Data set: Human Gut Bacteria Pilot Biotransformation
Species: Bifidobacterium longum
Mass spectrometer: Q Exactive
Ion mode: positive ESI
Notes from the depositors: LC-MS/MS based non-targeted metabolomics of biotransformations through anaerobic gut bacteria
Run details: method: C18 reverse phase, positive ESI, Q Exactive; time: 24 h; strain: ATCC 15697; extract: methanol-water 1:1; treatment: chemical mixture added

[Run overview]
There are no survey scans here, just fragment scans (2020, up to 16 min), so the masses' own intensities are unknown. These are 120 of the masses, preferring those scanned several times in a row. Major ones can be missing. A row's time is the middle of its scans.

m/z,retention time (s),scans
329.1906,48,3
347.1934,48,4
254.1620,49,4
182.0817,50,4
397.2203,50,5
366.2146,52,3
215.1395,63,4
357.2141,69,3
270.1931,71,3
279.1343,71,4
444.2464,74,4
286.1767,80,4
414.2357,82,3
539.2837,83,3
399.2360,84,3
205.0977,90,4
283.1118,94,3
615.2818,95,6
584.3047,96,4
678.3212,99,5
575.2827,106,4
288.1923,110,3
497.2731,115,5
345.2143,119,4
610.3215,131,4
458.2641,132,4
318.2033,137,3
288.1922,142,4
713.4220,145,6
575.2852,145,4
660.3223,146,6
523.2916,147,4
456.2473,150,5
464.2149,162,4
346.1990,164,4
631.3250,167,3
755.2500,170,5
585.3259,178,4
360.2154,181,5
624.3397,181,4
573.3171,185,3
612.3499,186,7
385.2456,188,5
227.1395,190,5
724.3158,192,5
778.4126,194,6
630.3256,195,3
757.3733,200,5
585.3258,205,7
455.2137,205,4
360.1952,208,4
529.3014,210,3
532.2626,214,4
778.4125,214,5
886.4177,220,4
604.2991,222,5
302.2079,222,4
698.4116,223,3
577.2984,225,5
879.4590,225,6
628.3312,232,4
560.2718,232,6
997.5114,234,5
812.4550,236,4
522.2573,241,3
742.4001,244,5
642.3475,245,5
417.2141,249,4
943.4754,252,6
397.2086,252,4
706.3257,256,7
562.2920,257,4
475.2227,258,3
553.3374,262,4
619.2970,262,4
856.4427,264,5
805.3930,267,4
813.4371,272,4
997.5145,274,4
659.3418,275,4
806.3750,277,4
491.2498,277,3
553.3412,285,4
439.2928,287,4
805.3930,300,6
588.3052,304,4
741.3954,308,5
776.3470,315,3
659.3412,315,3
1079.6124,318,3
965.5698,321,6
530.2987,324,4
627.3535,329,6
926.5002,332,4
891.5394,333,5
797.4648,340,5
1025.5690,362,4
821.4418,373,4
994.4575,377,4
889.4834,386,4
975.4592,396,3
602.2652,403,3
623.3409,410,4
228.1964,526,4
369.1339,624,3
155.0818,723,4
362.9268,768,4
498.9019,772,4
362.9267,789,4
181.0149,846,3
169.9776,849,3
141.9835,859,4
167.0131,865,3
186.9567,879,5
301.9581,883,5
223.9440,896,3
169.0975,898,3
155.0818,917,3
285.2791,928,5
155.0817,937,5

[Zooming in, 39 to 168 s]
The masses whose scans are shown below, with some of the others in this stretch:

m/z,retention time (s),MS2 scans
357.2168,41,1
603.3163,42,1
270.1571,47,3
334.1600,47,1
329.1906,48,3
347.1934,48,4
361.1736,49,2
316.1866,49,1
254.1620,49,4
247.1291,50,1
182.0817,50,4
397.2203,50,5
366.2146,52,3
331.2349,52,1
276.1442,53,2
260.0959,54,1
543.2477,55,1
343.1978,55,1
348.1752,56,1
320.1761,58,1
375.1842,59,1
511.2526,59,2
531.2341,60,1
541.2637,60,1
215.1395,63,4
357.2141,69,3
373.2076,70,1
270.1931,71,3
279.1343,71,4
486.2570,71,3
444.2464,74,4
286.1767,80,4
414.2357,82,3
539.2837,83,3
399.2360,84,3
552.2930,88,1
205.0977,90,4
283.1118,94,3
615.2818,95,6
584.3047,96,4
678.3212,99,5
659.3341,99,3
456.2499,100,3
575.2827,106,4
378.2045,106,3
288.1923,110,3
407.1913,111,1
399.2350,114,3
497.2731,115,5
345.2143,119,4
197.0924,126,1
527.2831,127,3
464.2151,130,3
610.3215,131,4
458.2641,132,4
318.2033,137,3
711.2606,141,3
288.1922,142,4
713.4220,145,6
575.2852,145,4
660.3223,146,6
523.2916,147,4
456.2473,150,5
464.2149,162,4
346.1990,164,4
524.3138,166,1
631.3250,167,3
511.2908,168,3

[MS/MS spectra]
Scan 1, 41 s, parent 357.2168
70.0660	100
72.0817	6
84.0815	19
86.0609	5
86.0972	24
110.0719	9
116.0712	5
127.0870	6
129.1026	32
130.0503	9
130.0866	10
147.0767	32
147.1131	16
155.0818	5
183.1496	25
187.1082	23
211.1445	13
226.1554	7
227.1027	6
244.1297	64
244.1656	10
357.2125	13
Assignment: Fragments with one fitting formula: 147.1131 C6H15N2O2+, 147.0767 C5H11N2O3+, 130.0866 C6H12NO2+, 130.0503 C5H8NO3+, 129.1026 C6H13N2O+, 127.0870 C6H11N2O+, 116.0712 C5H10NO2+, 110.0719 C5H8N3+, 86.0972 C5H12N+, 84.0815 C5H10N+. No formula scored well. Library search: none.

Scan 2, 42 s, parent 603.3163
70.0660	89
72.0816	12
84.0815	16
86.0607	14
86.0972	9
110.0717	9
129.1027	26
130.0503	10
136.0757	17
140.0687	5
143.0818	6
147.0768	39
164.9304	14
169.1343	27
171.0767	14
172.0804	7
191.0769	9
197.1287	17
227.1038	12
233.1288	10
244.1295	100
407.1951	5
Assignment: [M+H]+ of C29H42N6O8; probably CC(C)C(N)C(=O)N1CCCC1C(=O)NC(Cc1ccc(O)cc1)C(=O)N1CCCC1C(=O)NC(CCC(N)=O)C(=O)O or a near isomer. (p = 0.74). Class: Polypeptides.
Annotated peaks: 244.1295: C10H18N3O4+ | 233.1288: C13H17N2O2+ | 197.1287: C10H17N2O2+ | 171.0767: C7H11N2O3+ | 169.1343: C9H17N2O+ | 147.0768: C5H11N2O3+ | 143.0818: C6H11N2O2+ | 136.0757: C8H10NO+ | 130.0503: C5H8NO3+ | 129.1027: C6H13N2O+ | 110.0717: C5H8N3+ | 86.0972: C5H12N+ | 86.0607: C4H8NO+ | 84.0815: C5H10N+ | 72.0816: C4H10N+ | 70.0660: C4H8N+

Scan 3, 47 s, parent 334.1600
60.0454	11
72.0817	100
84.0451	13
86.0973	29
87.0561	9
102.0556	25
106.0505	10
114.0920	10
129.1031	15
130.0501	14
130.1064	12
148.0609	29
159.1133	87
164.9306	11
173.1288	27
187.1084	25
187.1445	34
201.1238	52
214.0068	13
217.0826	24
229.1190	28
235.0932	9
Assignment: [M+H]+ of C13H23N3O7; a weak lead is Val-Glu-Ser, CC(C)C(N)C(=O)NC(CCC(=O)O)C(=O)NC(CO)C(=O)O or something close to it. (p = 0.51).
Annotated peaks: 235.0932: C8H15N2O6+ loss of C5H9NO | 229.1190: C10H17N2O4+ loss of C3H7NO3 | 217.0826: C8H13N2O5+ loss of C5H11NO2 | 201.1238: C9H17N2O3+ loss of C4H7NO4 | 187.1445: C9H19N2O2+ loss of C4H5NO5 | 187.1084: C8H15N2O3+ loss of C5H9NO4 | 173.1288: C8H17N2O2+ loss of C5H7NO5 | 159.1133: C7H15N2O2+ loss of C6H9NO5 | 148.0609: C5H10NO4+ loss of C8H14N2O3 | 130.0501: C5H8NO3+ | 129.1031: C6H13N2O+ | 114.0920: C6H12NO+ | 106.0505: C3H8NO3+ | 102.0556: C4H8NO2+ | 87.0561: C3H7N2O+ | 86.0973: C5H12N+ | 84.0451: C4H6NO+ | 72.0817: C4H10N+ | 60.0454: C2H6NO+
Candidates for C13H23N3O7 [M+H]+, with the chance of each: Val-Glu-Ser, CC(C)C(N)C(=O)NC(CCC(=O)O)C(=O)NC(CO)C(=O)O: 0.23 | something else: 0.77

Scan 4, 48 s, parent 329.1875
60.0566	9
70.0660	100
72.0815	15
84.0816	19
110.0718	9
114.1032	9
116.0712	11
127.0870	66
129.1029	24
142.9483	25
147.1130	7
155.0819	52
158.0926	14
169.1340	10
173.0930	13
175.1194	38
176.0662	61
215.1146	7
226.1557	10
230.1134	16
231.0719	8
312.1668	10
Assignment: Fragments with one fitting formula: 173.0930 C7H13N2O3+, 169.1340 C9H17N2O+, 155.0819 C7H11N2O2+, 147.1130 C6H15N2O2+, 129.1029 C6H13N2O+, 127.0870 C6H11N2O+, 116.0712 C5H10NO2+, 114.1032 C5H12N3+, 110.0718 C5H8N3+. No formula scored well. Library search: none.

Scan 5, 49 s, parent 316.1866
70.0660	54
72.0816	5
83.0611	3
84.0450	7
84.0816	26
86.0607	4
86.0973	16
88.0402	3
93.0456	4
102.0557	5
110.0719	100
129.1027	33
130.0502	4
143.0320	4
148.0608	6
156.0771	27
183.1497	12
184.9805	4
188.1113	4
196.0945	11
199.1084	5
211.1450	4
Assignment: Fragments with one fitting formula: 156.0771 C6H10N3O2+, 148.0608 C5H10NO4+, 129.1027 C6H13N2O+, 110.0719 C5H8N3+, 84.0450 C4H6NO+. No formula scored well. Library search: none.

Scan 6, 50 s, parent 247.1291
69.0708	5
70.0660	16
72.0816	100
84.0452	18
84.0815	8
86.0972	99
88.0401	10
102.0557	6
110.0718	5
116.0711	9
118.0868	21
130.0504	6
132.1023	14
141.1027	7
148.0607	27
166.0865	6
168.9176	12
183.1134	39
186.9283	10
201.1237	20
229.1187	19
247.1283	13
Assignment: [M+H]+ of C10H18N2O5; a weak lead is H-glu-val-oh, CC(C)C(NC(=O)C(N)CCC(=O)O)C(=O)O or something close to it. (p = 0.52).
Annotated peaks: 247.1283: C10H19N2O5+ precursor | 229.1187: C10H17N2O4+ loss of H2O | 201.1237: C9H17N2O3+ loss of CH2O2 | 183.1134: C9H15N2O2+ loss of CH2O2 + H2O | 166.0865: C9H12NO2+ | 148.0607: C5H10NO4+ loss of C5H9NO | 141.1027: C7H13N2O+ loss of C3H6O4 | 132.1023: C6H14NO2+ loss of C4H5NO3 | 130.0504: C5H8NO3+ loss of C5H11NO2 | 118.0868: C5H12NO2+ loss of C5H7NO3 | 116.0711: C5H10NO2+ loss of C5H9NO3 | 102.0557: C4H8NO2+ loss of C6H11NO3 | 88.0401: C3H6NO2+ loss of C7H13NO3 | 86.0972: C5H12N+ loss of C5H7NO5 | 84.0815: C5H10N+ loss of C5H9NO5 | 84.0452: C4H6NO+ loss of C6H13NO4 | 72.0816: C4H10N+ loss of C6H9NO5 | 70.0660: C4H8N+ loss of C6H11NO5 | 69.0708: C5H9+ loss of C5H10N2O5
Candidates for C10H18N2O5 [M+H]+, with the chance of each: H-glu-val-oh, CC(C)C(NC(=O)C(N)CCC(=O)O)C(=O)O: 0.42 | gamma-glutamylvaline, CC(C)C(NC(=O)CCC(N)C(=O)O)C(=O)O: 0.11 | something else: 0.47

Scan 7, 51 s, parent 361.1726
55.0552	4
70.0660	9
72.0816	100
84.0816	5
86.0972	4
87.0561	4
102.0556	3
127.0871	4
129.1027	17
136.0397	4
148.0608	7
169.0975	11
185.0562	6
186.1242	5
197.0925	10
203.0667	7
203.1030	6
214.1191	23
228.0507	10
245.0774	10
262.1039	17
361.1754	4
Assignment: [M+H]+ of C14H24N4O7; a weak lead is Val-Asn-Glu, CC(C)C(N)C(=O)NC(CC(N)=O)C(=O)NC(CCC(=O)O)C(=O)O or something close to it. (p = 0.61).
Annotated peaks: 361.1754: C14H25N4O7+ precursor | 262.1039: C9H16N3O6+ loss of C5H9NO | 245.0774: C9H13N2O6+ loss of C5H12N2O | 228.0507: C9H10NO6+ loss of C5H15N3O | 214.1191: C9H16N3O3+ loss of C5H9NO4 | 203.1030: C8H15N2O4+ loss of C6H10N2O3 | 203.0667: C7H11N2O5+ loss of C7H14N2O2 | 197.0925: C9H13N2O3+ loss of C5H12N2O4 | 186.1242: C8H16N3O2+ loss of C6H9NO5 | 185.0562: C7H9N2O4+ loss of C7H16N2O3 | 169.0975: C8H13N2O2+ loss of C6H12N2O5 | 148.0608: C5H10NO4+ | 129.1027: C6H13N2O+ | 87.0561: C3H7N2O+ | 86.0972: C5H12N+ | 84.0816: C5H10N+ | 72.0816: C4H10N+ | 70.0660: C4H8N+ | 55.0552: C4H7+

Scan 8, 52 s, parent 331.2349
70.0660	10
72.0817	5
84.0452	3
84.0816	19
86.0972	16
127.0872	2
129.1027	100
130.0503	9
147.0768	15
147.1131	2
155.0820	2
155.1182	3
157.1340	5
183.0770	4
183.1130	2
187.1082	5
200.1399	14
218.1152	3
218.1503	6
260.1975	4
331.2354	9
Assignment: [M+H]+ of C15H30N4O4; a weak lead is Lys-Ala-Leu, CC(C)CC(NC(=O)C(C)NC(=O)C(N)CCCCN)C(=O)O or something close to it. (p = 0.52). Class: Polypeptides.
Annotated peaks: 331.2354: C15H31N4O4+ precursor | 218.1503: C9H20N3O3+ loss of C6H11NO | 200.1399: C9H18N3O2+ loss of C6H13NO2 | 187.1082: C8H15N2O3+ loss of C7H16N2O | 157.1340: C8H17N2O+ loss of C7H14N2O3 | 147.0768: C5H11N2O3+ loss of C10H20N2O | 130.0503: C5H8NO3+ | 129.1027: C6H13N2O+ | 86.0972: C5H12N+ | 84.0816: C5H10N+ | 72.0817: C4H10N+ | 70.0660: C4H8N+

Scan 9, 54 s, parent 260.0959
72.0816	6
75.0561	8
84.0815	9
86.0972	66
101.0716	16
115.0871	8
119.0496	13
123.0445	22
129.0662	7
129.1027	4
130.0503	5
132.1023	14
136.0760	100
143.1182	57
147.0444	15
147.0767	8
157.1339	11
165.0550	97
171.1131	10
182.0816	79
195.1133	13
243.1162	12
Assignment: Ranked ion formulas (unconfirmed): C11H18NO4S+ 0.66. Under C11H18NO4S+: assigned ions: 182.0816 C9H12NO3+, 165.0550 C9H9O3+, 147.0444 C9H7O2+, 136.0760 C8H10NO+, 132.1023 C6H14NO2+, 130.0503 C5H8NO3+, 123.0445 C7H7O2+, 119.0496 C8H7O+, 86.0972 C5H12N+, 84.0815 C5H10N+, 72.0816 C4H10N+. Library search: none.

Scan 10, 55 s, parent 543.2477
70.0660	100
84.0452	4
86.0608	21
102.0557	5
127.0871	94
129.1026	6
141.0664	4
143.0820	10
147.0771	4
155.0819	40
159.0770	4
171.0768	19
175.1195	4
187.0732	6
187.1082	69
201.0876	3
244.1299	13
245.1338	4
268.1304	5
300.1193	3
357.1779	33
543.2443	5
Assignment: Fragments with one fitting formula: 171.0768 C7H11N2O3+, 155.0819 C7H11N2O2+, 143.0820 C6H11N2O2+, 129.1026 C6H13N2O+, 127.0871 C6H11N2O+, 102.0557 C4H8NO2+, 86.0608 C4H8NO+. No formula scored well. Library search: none.

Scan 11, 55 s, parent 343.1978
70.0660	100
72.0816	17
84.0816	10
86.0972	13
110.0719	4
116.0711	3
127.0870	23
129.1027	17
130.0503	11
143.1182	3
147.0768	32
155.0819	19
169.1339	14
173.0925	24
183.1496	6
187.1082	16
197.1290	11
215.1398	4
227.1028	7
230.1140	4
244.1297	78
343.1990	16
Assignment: [M+H]+ of C15H26N4O5; a weak lead is Val-Pro-Gln, CC(C)C(N)C(=O)N1CCCC1C(=O)NC(CCC(N)=O)C(=O)O or something close to it. (p = 0.67).
Annotated peaks: 343.1990: C15H27N4O5+ precursor | 244.1297: C10H18N3O4+ loss of C5H9NO | 227.1028: C10H15N2O4+ loss of C5H12N2O | 215.1398: C10H19N2O3+ loss of C5H8N2O2 | 197.1290: C10H17N2O2+ loss of C5H10N2O3 | 187.1082: C8H15N2O3+ loss of C7H12N2O2 | 183.1496: C10H19N2O+ loss of C5H8N2O4 | 173.0925: C7H13N2O3+ loss of C8H14N2O2 | 169.1339: C9H17N2O+ loss of C6H10N2O4 | 155.0819: C7H11N2O2+ loss of C8H16N2O3 | 147.0768: C5H11N2O3+ loss of C10H16N2O2 | 130.0503: C5H8NO3+ | 129.1027: C6H13N2O+ | 127.0870: C6H11N2O+ | 110.0719: C5H8N3+ | 86.0972: C5H12N+ | 84.0816: C5H10N+ | 72.0816: C4H10N+ | 70.0660: C4H8N+

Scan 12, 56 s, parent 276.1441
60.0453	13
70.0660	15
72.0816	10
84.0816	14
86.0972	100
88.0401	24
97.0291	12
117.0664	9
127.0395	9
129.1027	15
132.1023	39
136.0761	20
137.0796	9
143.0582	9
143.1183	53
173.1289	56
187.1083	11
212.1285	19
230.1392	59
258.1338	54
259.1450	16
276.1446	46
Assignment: Likely formula C11H19N5O2 ([M+Na]+, ion C11H19N5NaO2+). This ion alone may not settle the call. (p = 0.83).
Annotated peaks: 276.1446: C11H19N5NaO2+ precursor | 258.1338: C11H17N5NaO+ loss of H2O | 230.1392: C10H17N5Na+ loss of CH2O2 | 187.1083: C9H14N3Na+• | 173.1289: C8H17N2O2+ loss of C3H2N3Na | 143.1183: C7H15N2O+ loss of C4H4N3NaO | 143.0582: C7H8N2Na+ loss of C4H11N3O2 | 136.0761: C8H10NO+ loss of C3H9N4NaO | 132.1023: C6H14NO2+ loss of C5H5N4Na | 129.1027: C6H13N2O+ loss of C5H6N3NaO | 117.0664: C4H9N2O2+ loss of C7H10N3Na | 97.0291: C5H5O2+ loss of C6H14N5Na | 88.0401: C3H6NO2+ loss of C8H13N4Na | 86.0972: C5H12N+ loss of C6H7N4NaO2 | 84.0816: C5H10N+ loss of C6H9N4NaO2 | 72.0816: C4H10N+ | 70.0660: C4H8N+ | 60.0453: C2H6NO+

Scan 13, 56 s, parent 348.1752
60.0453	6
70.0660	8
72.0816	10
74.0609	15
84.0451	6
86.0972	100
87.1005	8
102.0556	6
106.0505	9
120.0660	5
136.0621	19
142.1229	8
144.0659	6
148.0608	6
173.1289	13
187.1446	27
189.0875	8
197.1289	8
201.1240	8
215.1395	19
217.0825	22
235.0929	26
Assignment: Fragments with one fitting formula: 173.1289 C8H17N2O2+, 148.0608 C5H10NO4+, 144.0659 C6H10NO3+, 142.1229 C8H16NO+, 136.0621 C5H6N5+, 120.0660 C4H10NO3+, 106.0505 C3H8NO3+, 102.0556 C4H8NO2+, 86.0972 C5H12N+, 84.0451 C4H6NO+. No formula scored well. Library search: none.

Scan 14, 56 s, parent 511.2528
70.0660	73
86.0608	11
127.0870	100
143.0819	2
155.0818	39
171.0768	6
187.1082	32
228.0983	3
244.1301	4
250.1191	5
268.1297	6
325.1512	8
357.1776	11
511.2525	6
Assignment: [M+H]+ of C22H34N6O8; a weak lead is CC(NC(=O)C1CCCN1C(=O)CNC(=O)C1CC(O)CN1C(=O)C1CCCN1C(=O)CN)C(=O)O or something close to it. (p = 0.65).
Annotated peaks: 511.2525: C22H35N6O8+ precursor | 357.1776: C15H25N4O6+ loss of C7H10N2O2 | 325.1512: C14H21N4O5+ loss of C8H14N2O3 | 268.1297: C12H18N3O4+ | 250.1191: C12H16N3O3+ | 187.1082: C8H15N2O3+ | 171.0768: C7H11N2O3+ | 155.0818: C7H11N2O2+ | 127.0870: C6H11N2O+ | 86.0608: C4H8NO+ | 70.0660: C4H8N+

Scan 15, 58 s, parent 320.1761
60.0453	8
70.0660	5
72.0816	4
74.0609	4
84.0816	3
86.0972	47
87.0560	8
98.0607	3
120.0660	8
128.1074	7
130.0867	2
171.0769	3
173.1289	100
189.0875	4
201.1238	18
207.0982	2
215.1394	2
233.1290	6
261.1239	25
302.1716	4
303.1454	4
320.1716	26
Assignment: Fragments with one fitting formula: 173.1289 C8H17N2O2+, 128.1074 C7H14NO+, 120.0660 C4H10NO3+, 87.0560 C3H7N2O+, 86.0972 C5H12N+. No formula scored well. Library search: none.

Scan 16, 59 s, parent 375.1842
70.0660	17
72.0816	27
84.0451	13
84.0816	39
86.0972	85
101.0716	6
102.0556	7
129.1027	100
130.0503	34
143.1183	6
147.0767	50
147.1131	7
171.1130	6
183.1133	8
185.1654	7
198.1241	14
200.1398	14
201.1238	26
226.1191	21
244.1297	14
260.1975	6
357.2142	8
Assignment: Fragments with one fitting formula: 171.1130 C8H15N2O2+, 147.1131 C6H15N2O2+, 147.0767 C5H11N2O3+, 143.1183 C7H15N2O+, 130.0503 C5H8NO3+, 129.1027 C6H13N2O+, 102.0556 C4H8NO2+, 101.0716 C4H9N2O+, 86.0972 C5H12N+, 84.0816 C5H10N+, 84.0451 C4H6NO+. No formula scored well. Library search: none.

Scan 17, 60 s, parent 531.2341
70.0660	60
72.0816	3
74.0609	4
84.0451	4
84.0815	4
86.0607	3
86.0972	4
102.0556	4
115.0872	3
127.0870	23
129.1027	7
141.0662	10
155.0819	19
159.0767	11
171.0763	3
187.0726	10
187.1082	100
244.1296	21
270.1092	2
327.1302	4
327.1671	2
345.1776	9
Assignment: Fragments with one fitting formula: 159.0767 C6H11N2O3+, 155.0819 C7H11N2O2+, 141.0662 C6H9N2O2+, 129.1027 C6H13N2O+, 127.0870 C6H11N2O+. No formula scored well. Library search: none.

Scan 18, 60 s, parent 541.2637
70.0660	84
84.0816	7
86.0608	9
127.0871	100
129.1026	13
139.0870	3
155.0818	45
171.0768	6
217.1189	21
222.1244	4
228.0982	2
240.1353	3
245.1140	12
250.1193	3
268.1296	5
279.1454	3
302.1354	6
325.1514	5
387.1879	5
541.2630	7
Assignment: Best ion formula, uncertain: C23H37N6O9+. (p = 0.54).
Annotated peaks: 541.2630: C23H37N6O9+ precursor | 387.1879: C16H27N4O7+ loss of C7H10N2O2 | 325.1514: C14H21N4O5+ | 302.1354: C12H20N3O6+ | 268.1296: C12H18N3O4+ | 245.1140: C10H17N2O5+ | 222.1244: C11H16N3O2+ | 217.1189: C9H17N2O4+ | 171.0768: C7H11N2O3+ | 155.0818: C7H11N2O2+ | 129.1026: C6H13N2O+ | 127.0871: C6H11N2O+ | 86.0608: C4H8NO+ | 84.0816: C5H10N+ | 70.0660: C4H8N+

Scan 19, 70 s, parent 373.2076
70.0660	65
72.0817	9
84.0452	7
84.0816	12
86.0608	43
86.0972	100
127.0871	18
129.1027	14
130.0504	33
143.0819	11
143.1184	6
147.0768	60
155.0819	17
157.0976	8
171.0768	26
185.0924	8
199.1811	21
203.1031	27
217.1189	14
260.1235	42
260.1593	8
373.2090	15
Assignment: Likely formula C16H28N4O6 ([M+H]+, ion C16H29N4O6+). (p = 0.72).
Annotated peaks: 373.2090: C16H29N4O6+ precursor | 217.1189: C9H17N2O4+ loss of C7H12N2O2 | 203.1031: C8H15N2O4+ loss of C8H14N2O2 | 199.1811: C11H23N2O+ loss of C5H6N2O5 | 185.0924: C8H13N2O3+ loss of C8H16N2O3 | 171.0768: C7H11N2O3+ | 157.0976: C7H13N2O2+ | 155.0819: C7H11N2O2+ | 147.0768: C5H11N2O3+ | 143.1184: C7H15N2O+ | 143.0819: C6H11N2O2+ | 130.0504: C5H8NO3+ | 129.1027: C6H13N2O+ | 127.0871: C6H11N2O+ | 86.0972: C5H12N+ | 86.0608: C4H8NO+ | 84.0816: C5H10N+ | 84.0452: C4H6NO+ | 72.0817: C4H10N+ | 70.0660: C4H8N+

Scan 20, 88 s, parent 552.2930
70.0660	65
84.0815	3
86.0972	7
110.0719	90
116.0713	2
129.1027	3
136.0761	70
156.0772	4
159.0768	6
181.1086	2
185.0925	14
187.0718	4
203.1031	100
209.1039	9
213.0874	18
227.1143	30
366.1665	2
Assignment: Fragments with one fitting formula: 159.0768 C6H11N2O3+, 136.0761 C8H10NO+, 110.0719 C5H8N3+, 86.0972 C5H12N+. No formula scored well. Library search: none.

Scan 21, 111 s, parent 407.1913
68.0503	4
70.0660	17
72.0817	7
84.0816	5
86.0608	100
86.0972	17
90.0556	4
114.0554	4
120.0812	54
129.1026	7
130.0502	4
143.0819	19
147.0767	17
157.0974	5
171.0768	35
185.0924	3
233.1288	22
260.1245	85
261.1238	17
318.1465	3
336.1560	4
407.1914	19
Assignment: Fragments with one fitting formula: 171.0768 C7H11N2O3+, 147.0767 C5H11N2O3+, 143.0819 C6H11N2O2+, 129.1026 C6H13N2O+, 120.0812 C8H10N+, 86.0972 C5H12N+, 86.0608 C4H8NO+. No formula scored well. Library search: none.

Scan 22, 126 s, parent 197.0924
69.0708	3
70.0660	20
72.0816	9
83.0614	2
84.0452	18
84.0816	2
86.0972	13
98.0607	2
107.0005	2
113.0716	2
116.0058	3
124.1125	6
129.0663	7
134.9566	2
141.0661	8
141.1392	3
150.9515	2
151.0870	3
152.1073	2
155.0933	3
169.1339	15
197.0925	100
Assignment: Best ion formula, uncertain: C9H13N2O3+. (p = 0.89).
Annotated peaks: 197.0925: C9H13N2O3+ precursor | 151.0870: C8H11N2O+ loss of CH2O2 | 141.0661: C6H9N2O2+ loss of C3H4O | 129.0663: C5H9N2O2+ loss of C4H4O | 113.0716: C5H9N2O+ loss of C4H4O2 | 98.0607: C5H8NO+ loss of C4H5NO2 | 84.0816: C5H10N+ loss of C4H3NO3 | 84.0452: C4H6NO+ loss of C5H7NO2 | 83.0614: C4H7N2+ loss of C5H6O3 | 72.0816: C4H10N+ loss of C5H3NO3 | 70.0660: C4H8N+ loss of C5H5NO3 | 69.0708: C5H9+ loss of C4H4N2O3

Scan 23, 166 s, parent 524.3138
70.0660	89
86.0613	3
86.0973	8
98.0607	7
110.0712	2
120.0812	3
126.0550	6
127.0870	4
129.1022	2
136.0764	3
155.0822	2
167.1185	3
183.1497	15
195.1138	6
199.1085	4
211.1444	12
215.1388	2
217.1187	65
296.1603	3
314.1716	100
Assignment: Fragments with one fitting formula: 126.0550 C6H8NO2+, 98.0607 C5H8NO+. No formula scored well. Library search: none.

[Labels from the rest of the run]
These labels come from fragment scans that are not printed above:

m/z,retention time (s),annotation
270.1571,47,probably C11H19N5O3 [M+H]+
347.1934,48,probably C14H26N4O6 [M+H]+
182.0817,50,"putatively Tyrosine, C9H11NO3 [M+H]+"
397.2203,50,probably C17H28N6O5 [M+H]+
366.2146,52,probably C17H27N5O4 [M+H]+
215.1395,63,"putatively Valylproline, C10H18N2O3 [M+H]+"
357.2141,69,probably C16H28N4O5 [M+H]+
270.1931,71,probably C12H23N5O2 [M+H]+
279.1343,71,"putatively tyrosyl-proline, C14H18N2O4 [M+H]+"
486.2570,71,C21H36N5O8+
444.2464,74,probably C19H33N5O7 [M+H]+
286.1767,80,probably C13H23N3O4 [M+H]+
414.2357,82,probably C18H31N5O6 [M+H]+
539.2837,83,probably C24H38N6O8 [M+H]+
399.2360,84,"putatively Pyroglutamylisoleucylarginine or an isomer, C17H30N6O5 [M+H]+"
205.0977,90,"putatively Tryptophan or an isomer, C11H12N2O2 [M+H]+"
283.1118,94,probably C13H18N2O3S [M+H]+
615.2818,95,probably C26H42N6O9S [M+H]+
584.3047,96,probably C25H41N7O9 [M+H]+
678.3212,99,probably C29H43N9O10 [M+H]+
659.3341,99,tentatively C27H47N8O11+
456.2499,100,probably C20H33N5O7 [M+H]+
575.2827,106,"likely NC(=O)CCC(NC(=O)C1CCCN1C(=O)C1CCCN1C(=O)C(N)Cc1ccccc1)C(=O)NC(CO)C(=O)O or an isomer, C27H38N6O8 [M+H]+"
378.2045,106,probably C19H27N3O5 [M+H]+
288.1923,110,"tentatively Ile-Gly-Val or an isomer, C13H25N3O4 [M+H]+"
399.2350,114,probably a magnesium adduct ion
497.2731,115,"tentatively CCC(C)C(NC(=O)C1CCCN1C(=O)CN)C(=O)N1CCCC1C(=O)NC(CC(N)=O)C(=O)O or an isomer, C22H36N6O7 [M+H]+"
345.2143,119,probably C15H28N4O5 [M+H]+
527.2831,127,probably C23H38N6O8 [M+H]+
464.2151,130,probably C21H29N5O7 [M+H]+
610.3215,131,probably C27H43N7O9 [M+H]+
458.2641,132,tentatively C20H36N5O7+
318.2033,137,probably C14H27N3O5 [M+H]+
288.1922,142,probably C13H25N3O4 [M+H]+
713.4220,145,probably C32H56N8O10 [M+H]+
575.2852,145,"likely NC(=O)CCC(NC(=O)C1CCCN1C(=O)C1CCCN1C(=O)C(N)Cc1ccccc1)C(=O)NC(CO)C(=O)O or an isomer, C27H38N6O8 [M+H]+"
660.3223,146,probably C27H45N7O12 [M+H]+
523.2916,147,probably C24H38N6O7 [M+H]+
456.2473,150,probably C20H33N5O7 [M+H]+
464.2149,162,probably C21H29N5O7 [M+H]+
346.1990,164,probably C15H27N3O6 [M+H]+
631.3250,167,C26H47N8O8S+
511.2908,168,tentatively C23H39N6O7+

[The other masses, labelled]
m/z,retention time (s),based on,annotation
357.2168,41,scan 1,unknown
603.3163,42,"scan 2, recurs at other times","likely CC(C)C(N)C(=O)N1CCCC1C(=O)NC(Cc1ccc(O)cc1)C(=O)N1CCCC1C(=O)NC(CCC(N)=O)C(=O)O or an isomer, C29H42N6O8 [M+H]+ (perhaps background, or a peak's tail)"
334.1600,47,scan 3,"tentatively Val-Glu-Ser or an isomer, C13H23N3O7 [M+H]+"
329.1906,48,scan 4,unknown
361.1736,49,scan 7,"tentatively Val-Asn-Glu or an isomer, C14H24N4O7 [M+H]+"
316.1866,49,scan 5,unknown
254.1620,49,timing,probably [M+H]+ of the molecule that gives 276.1442 (C11H19N5O2)
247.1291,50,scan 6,"tentatively H-glu-val-oh or an isomer, C10H18N2O5 [M+H]+"
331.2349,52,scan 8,"tentatively Lys-Ala-Leu or an isomer, C15H30N4O4 [M+H]+"
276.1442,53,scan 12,probably C11H19N5O2 [M+Na]+
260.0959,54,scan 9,unknown
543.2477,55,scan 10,unknown
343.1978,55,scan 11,"tentatively Val-Pro-Gln or an isomer, C15H26N4O5 [M+H]+"
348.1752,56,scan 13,unknown
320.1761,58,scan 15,unknown
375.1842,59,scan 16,unknown
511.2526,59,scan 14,"tentatively CC(NC(=O)C1CCCN1C(=O)CNC(=O)C1CC(O)CN1C(=O)C1CCCN1C(=O)CN)C(=O)O or an isomer, C22H34N6O8 [M+H]+"
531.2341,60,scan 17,unknown
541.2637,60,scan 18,tentatively C23H37N6O9+
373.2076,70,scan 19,probably C16H28N4O6 [M+H]+
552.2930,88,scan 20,unknown
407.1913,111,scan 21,unknown
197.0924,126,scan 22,tentatively C9H13N2O3+
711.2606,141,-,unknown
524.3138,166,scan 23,unknown

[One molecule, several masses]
- At 53 s, 2 masses probably come from one molecule, C11H19N5O2: 276.1442 [M+Na]+ and 254.1620 [M+H]+.